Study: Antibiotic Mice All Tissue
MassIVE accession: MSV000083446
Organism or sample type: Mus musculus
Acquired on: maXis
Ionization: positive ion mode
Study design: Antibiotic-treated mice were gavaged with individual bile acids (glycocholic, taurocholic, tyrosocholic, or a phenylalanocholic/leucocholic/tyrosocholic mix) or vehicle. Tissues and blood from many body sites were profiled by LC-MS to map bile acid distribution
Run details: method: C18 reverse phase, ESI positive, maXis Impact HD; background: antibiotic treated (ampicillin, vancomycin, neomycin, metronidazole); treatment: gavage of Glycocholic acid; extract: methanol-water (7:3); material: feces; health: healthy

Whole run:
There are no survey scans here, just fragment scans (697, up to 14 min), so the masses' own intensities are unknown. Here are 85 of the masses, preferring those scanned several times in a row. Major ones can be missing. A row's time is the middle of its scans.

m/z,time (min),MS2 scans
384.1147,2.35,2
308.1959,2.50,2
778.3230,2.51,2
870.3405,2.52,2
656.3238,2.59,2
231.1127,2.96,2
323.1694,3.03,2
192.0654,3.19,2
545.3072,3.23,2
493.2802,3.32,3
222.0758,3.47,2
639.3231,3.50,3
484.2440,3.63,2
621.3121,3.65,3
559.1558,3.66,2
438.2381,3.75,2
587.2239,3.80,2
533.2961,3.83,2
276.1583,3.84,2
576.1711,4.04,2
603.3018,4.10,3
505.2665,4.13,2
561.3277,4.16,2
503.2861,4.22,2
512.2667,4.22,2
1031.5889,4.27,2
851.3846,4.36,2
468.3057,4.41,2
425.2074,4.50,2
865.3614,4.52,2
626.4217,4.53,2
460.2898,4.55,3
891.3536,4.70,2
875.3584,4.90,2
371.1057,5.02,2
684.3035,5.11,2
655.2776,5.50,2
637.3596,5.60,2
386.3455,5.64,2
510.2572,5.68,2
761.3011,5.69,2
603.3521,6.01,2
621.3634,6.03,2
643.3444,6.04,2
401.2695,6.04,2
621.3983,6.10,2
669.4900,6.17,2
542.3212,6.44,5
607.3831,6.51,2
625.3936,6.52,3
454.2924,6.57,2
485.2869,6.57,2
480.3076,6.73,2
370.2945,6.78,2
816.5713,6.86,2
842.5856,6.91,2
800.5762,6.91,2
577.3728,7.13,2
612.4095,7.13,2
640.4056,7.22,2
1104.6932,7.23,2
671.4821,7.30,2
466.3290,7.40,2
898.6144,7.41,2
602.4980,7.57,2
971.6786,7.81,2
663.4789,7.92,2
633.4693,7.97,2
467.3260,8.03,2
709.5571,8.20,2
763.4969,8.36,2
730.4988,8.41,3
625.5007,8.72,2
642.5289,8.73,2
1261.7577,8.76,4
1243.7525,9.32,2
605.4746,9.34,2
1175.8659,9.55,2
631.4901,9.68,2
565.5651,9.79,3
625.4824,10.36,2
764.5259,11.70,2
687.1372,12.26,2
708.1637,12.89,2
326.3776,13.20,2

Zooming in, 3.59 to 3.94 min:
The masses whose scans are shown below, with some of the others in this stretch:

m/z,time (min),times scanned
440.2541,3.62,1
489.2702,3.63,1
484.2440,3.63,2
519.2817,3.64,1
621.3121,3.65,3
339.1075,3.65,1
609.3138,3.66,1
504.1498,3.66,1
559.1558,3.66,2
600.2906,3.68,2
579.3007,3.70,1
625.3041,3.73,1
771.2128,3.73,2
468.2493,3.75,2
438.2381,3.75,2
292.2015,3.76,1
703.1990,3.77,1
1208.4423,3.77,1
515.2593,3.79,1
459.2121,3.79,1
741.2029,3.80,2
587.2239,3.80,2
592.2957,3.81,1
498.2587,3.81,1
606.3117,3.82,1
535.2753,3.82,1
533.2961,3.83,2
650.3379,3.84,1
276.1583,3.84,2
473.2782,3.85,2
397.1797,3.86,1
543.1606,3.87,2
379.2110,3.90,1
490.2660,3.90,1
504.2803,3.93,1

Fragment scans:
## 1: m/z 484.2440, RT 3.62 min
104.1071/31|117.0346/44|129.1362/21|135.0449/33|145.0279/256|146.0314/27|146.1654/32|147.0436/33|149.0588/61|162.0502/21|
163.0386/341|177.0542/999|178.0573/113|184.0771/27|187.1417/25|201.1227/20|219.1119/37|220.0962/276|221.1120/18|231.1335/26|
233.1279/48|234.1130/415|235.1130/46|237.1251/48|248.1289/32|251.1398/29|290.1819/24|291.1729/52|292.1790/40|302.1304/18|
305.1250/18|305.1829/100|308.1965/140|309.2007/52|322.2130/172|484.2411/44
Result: Caffeoyl,feruloyl-spermidine, COc1cc(C=CC(=O)NCCCCNCCCNC(=O)C=Cc2ccc(O)c(O)c2)ccc1O or a close isomer (C26H33N3O6, [M+H]+).
Ranked candidates for C26H33N3O6 [M+H]+: Caffeoyl,feruloyl-spermidine, COc1cc(C=CC(=O)NCCCCNCCCNC(=O)C=Cc2ccc(O)c(O)c2)ccc1O 0.19; COc1cc(C=CC(=O)N(CCCCN)CCCNC(=O)C=Cc2ccc(O)c(O)c2)ccc1O (in silico) 0.03; none of these 0.78
Peak assignments: 145.0279 C9H5O2+; 149.0588 C9H9O2+; 163.0386 C9H7O3+; 177.0542 C10H9O3+; 220.0962 C12H14NO3+; 233.1279 C13H17N2O2+; 234.1130 C13H16NO3+; 291.1729 C21H23O+; 292.1790 C19H22N3+; 308.1965 C16H26N3O3+; 322.2130 C17H28N3O3+; 484.2411 C26H34N3O6+ (precursor)

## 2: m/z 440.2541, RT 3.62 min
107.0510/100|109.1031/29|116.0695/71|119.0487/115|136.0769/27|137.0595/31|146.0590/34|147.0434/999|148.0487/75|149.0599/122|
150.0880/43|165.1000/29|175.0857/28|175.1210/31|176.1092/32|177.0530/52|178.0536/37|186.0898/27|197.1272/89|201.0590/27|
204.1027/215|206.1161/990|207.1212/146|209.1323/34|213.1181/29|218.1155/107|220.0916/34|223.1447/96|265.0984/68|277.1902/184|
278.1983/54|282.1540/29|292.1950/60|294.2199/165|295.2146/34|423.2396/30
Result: C25H34N3O4+; most likely C25H33N3O4 as [M+H]+. No structure assigned.
Ranked candidates for C25H33N3O4 [M+H]+: O=C(C=Cc1ccc(O)cc1)NCCCCNCCCNC(=O)CCc1ccc(O)cc1 (in silico) 0.19; none of these 0.81
Peak assignments: 116.0695 C5H10NO2+; 119.0487 C8H7O+; 147.0434 C9H7O2+; 149.0599 C9H9O2+; 197.1272 C10H17N2O2+; 206.1161 C12H16NO2+; 223.1447 C12H19N2O2+; 277.1902 C16H25N2O2+; 294.2199 C21H28N+

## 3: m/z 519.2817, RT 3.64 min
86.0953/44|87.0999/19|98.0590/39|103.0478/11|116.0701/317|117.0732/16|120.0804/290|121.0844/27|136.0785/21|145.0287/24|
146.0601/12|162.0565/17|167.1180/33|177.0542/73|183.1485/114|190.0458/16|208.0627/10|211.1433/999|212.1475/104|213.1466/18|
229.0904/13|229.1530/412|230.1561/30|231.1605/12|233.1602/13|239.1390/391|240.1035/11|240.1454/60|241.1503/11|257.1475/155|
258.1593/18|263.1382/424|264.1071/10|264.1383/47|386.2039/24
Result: The ion is C26H39N4O7+.
Peak assignments: 116.0701 C5H10NO2+; 120.0804 C8H10N+; 177.0542 C10H9O3+; 183.1485 C10H19N2O+; 211.1433 C11H19N2O2+; 239.1390 C12H19N2O3+; 263.1382 C14H19N2O3+; 264.1383 C18H18NO+

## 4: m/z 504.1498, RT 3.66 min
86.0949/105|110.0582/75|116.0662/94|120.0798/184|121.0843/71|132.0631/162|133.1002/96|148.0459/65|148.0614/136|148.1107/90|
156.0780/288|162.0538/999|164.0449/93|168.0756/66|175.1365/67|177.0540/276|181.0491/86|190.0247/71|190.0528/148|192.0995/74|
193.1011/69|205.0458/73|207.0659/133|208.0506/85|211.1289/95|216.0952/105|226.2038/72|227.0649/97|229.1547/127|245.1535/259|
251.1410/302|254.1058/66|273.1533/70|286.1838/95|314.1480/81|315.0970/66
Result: Fragments with one fitting formula: 168.0756 C7H10N3O2+, 133.1002 C10H13+, 120.0798 C8H10N+. Commonly read as 120.0798 (phenylalanine immonium), though other structures fit.

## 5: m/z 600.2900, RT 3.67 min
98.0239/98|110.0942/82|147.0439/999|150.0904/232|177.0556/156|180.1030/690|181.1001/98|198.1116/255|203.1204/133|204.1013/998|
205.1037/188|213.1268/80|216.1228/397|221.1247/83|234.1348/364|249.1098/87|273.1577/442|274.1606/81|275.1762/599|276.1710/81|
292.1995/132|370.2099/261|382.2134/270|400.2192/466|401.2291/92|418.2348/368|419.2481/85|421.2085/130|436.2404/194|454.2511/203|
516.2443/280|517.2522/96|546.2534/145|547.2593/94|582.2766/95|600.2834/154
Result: C31H42N3O9+; most likely C31H41N3O9 as [M+H]+. No structure assigned.
Ranked candidates for C31H41N3O9 [M+H]+: O=C(C=Cc1ccc(O)cc1)NCCCN(CCCCNCC(=O)C(O)C(O)C(O)CO)C(=O)C=Cc1ccc(O)cc1 (in silico) 0.15; none of these 0.85
Peak assignments: 98.0239 C4H4NO2+; 147.0439 C9H7O2+; 150.0904 C9H12NO+; 181.1001 C14H13+; 198.1116 C10H16NO3+; 204.1013 C12H14NO2+; 213.1268 C15H17O+; 216.1228 C10H18NO4+; 234.1348 C13H18N2O2+•; 275.1762 C16H23N2O2+; 276.1710 C15H22N3O2+; 400.2192 C19H32N2O7+•; 401.2291 C19H33N2O7+; 419.2481 C30H31N2+; 421.2085 C22H31NO7+•; 516.2443 C27H36N2O8+•; 517.2522 C27H37N2O8+; 546.2534 C28H38N2O9+•; 600.2834 C31H42N3O9+ (precursor)

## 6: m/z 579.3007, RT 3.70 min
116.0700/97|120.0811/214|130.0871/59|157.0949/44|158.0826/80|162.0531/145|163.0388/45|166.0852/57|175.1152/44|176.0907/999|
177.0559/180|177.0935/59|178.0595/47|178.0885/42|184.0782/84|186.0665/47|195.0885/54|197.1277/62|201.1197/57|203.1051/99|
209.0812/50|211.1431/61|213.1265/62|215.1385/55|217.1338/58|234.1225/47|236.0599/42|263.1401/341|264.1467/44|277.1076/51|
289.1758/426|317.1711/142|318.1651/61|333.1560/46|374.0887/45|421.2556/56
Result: Fragments with one fitting formula: 120.0811 C8H10N+, 116.0700 C5H10NO2+. Commonly read as 120.0811 (phenylalanine immonium), though other structures fit.

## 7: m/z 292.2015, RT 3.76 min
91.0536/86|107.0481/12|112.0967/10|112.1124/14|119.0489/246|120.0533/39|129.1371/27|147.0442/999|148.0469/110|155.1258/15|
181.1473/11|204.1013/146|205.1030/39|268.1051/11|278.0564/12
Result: C16H26N3O2+; most likely C16H25N3O2 as [M+H]+. No structure assigned.
Ranked candidates for C16H25N3O2 [M+H]+: p-Coumaroyl spermidine, NCCCNCCCCNC(=O)C=Cc1ccc(O)cc1 0.18; NCCCCNCCCNC(=O)C=Cc1ccc(O)cc1 (in silico) 0.16; none of these 0.66
Peak assignments: 91.0536 C7H7+; 119.0489 C8H7O+; 147.0442 C9H7O2+; 204.1013 C12H14NO2+

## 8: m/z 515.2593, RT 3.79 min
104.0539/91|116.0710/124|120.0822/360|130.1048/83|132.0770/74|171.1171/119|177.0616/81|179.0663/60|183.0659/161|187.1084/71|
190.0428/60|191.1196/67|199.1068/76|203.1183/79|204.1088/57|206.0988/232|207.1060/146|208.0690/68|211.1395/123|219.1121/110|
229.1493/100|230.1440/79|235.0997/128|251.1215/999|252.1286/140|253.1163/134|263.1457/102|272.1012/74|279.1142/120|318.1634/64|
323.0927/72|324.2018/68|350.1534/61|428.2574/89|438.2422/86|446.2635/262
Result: Fragments with one fitting formula: 171.1171 C13H15+, 116.0710 C5H10NO2+.

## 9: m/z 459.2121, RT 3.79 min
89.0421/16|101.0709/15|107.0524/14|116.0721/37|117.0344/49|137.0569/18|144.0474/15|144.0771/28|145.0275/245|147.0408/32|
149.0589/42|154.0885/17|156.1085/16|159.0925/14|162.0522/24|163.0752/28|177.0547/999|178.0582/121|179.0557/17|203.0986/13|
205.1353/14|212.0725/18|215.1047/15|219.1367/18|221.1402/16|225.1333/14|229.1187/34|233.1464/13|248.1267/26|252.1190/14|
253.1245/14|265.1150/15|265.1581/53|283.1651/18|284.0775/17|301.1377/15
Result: Ion formula probably C24H31N2O7+.
Peak assignments: 145.0275 C9H5O2+; 149.0589 C9H9O2+; 177.0547 C10H9O3+; 265.1581 C19H21O+

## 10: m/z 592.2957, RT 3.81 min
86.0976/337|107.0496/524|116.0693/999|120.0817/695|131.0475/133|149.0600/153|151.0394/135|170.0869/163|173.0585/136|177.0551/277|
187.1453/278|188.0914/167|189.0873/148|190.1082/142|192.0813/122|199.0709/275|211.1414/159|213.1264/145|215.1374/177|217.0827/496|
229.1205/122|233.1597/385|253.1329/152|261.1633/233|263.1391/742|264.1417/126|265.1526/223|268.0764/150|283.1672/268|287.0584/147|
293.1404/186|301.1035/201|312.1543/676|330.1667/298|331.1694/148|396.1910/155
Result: C28H42N5O9+; most likely C28H41N5O9 as [M+H]+. No structure assigned. Likely class: Polypeptides.
Peak assignments: 107.0496 C7H7O+; 131.0475 C7H5N3+•; 149.0600 C9H9O2+; 151.0394 C8H7O3+; 177.0551 C10H9O3+; 188.0914 C8H14NO4+; 189.0873 C7H13N2O4+; 190.1082 C9H12N5+; 192.0813 C14H10N+; 199.0709 C8H11N2O4+; 211.1414 C9H17N5O+•; 213.1264 C15H17O+; 217.0827 C8H13N2O5+; 229.1205 C13H15N3O+•; 233.1597 C9H21N4O3+; 253.1329 C16H17N2O+; 261.1633 C20H21+; 263.1391 C14H19N2O3+; 301.1035 C12H17N2O7+; 312.1543 C14H22N3O5+; 396.1910 C22H26N3O4+

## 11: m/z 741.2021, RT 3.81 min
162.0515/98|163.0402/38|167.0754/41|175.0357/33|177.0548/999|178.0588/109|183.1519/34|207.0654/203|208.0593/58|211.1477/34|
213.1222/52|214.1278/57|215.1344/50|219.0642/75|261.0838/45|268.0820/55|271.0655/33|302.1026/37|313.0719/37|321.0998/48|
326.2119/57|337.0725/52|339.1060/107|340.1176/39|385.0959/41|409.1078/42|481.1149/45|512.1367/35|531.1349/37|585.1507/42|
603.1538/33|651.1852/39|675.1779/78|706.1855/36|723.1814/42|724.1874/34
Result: C36H37O17+; most likely C36H36O17 as [M+H]+. No structure assigned. This scan alone may not settle the call.
Peak assignments: 177.0548 C10H9O3+; 207.0654 C11H11O4+; 219.0642 C12H11O4+; 339.1060 C16H19O8+; 385.0959 C13H21O13+; 409.1078 C26H17O5+

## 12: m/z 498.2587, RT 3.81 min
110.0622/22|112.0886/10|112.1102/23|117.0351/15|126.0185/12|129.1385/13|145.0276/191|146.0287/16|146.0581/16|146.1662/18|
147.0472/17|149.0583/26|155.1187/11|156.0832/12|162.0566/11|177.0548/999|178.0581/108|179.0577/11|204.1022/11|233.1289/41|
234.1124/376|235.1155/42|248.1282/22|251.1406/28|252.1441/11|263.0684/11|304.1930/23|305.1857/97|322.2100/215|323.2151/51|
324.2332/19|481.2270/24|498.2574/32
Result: Neutral formula C27H35N3O6 ([M+H]+); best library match Di-feruloyl-spermidine, SMILES COc1cc(C=CC(=O)NCCCCNCCCNC(=O)C=Cc2ccc(O)c(OC)c2)ccc1O.
Peak assignments: 145.0276 C9H5O2+; 177.0548 C10H9O3+ feruloyl acylium; 234.1124 C13H16NO3+ from *CCCNC(=O)C=Cc1ccc(O)c(OC)c1; 305.1857 C17H25N2O3+; 498.2574 C27H36N3O6+ (precursor)

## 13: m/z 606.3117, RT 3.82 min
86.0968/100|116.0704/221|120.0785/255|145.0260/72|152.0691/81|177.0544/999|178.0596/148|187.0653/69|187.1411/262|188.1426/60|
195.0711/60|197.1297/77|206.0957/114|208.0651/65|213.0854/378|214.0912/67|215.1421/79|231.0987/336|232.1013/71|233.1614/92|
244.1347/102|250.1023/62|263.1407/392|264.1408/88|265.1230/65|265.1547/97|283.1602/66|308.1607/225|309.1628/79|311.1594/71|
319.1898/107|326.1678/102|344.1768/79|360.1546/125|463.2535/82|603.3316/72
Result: Fragments with one fitting formula: 116.0704 C5H10NO2+, 86.0968 C5H12N+.

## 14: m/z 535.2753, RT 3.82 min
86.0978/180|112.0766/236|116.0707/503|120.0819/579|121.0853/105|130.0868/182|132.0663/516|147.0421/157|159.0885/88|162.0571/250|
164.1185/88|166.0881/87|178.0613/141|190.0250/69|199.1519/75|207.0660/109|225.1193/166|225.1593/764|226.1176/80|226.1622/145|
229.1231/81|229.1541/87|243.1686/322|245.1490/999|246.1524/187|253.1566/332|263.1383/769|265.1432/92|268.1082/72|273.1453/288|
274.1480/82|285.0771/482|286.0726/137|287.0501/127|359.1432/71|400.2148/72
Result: C26H39N4O8+; most likely C26H38N4O8 as [M+H]+. No structure assigned. Likely class: Polypeptides.
Peak assignments: 116.0707 C5H10NO2+; 130.0868 C6H12NO2+; 147.0421 C7H5N3O+•; 164.1185 C9H14N3+; 178.0613 C8H8N3O2+; 207.0660 C12H7N4+; 225.1193 C6H17N4O5+; 225.1593 C12H21N2O2+; 226.1176 C10H16N3O3+; 229.1231 C15H17O2+; 229.1541 C11H21N2O3+; 243.1686 C12H23N2O3+; 245.1490 C11H21N2O4+; 253.1566 C16H19N3+•; 263.1383 C14H19N2O3+; 268.1082 C15H14N3O2+; 273.1453 C12H21N2O5+; 285.0771 C17H9N4O+; 286.0726 C18H10N2O2+•; 359.1432 C15H23N2O8+

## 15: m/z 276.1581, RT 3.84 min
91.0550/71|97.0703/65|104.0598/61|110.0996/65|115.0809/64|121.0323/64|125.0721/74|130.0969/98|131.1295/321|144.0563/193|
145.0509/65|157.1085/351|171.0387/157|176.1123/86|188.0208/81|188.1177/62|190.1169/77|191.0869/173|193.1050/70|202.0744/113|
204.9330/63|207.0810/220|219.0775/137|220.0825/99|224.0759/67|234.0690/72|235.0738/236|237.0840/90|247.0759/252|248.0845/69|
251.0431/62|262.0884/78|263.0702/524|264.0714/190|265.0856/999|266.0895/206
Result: Fragments with one fitting formula: 131.1295 C5H15N4+, 130.0969 C5H12N3O+.

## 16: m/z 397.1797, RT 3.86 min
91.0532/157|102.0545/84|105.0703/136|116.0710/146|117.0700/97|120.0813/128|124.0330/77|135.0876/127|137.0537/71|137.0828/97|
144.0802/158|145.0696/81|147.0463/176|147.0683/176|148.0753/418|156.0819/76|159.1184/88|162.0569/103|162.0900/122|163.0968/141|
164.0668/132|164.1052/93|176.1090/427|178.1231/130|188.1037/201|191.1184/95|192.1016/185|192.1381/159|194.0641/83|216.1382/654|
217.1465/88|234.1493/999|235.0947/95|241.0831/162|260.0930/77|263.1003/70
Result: Fragments with one fitting formula: 144.0802 C10H10N+, 120.0813 C8H10N+, 117.0700 C9H9+, 116.0710 C5H10NO2+, 105.0703 C8H9+, 102.0545 C4H8NO2+, 91.0532 C7H7+. Commonly read as 91.0532 (benzyl or tropylium), though other structures fit.

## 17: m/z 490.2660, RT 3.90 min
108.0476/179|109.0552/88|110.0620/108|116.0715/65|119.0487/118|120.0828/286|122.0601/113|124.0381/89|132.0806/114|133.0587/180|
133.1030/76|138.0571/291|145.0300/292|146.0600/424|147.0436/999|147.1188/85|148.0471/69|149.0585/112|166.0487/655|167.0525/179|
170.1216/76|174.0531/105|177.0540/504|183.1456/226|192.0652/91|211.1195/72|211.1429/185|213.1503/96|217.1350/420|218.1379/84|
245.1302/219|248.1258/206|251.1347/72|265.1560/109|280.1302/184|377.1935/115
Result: C24H36N5O6+; most likely C24H35N5O6 as [M+H]+. No structure assigned.
Peak assignments: 119.0487 C8H7O+; 122.0601 C7H8NO+; 132.0806 C9H10N+; 146.0600 C9H8NO+; 147.0436 C9H7O2+; 166.0487 C8H8NO3+; 174.0531 C8H6N4O+•; 177.0540 C10H9O3+; 192.0652 C10H10NO3+; 211.1429 C11H19N2O2+; 251.1347 C8H19N4O5+; 265.1560 C17H19N3+•

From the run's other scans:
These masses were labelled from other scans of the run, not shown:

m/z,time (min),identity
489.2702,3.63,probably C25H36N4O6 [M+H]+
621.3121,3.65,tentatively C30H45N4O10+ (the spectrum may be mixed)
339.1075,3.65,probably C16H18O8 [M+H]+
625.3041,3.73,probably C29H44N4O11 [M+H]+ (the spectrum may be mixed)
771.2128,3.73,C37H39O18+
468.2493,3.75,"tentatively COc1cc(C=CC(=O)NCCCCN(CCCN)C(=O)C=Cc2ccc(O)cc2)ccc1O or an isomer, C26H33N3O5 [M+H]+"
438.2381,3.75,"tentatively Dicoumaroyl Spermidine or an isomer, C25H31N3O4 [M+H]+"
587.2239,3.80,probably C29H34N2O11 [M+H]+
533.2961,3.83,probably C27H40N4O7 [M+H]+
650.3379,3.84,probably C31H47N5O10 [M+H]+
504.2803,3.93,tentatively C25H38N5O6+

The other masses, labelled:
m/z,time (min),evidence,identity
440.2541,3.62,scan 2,probably C25H33N3O4 [M+H]+
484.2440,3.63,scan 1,"Caffeoyl,feruloyl-spermidine or an isomer, C26H33N3O6 [M+H]+"
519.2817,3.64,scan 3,C26H39N4O7+
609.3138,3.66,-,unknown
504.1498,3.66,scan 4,unknown
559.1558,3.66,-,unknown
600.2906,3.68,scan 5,probably C31H41N3O9 [M+H]+
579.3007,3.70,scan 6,unknown
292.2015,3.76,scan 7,probably C16H25N3O2 [M+H]+
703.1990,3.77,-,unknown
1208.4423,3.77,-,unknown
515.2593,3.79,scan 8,unknown
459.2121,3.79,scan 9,tentatively C24H31N2O7+
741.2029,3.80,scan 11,probably C36H36O17 [M+H]+
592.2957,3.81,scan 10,probably C28H41N5O9 [M+H]+
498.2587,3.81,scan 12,"putatively Di-feruloyl-spermidine, C27H35N3O6 [M+H]+"
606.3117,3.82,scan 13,unknown
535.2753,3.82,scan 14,probably C26H38N4O8 [M+H]+
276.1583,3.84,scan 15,unknown
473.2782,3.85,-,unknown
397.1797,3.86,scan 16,unknown
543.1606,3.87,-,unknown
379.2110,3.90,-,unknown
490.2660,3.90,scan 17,probably C24H35N5O6 [M+H]+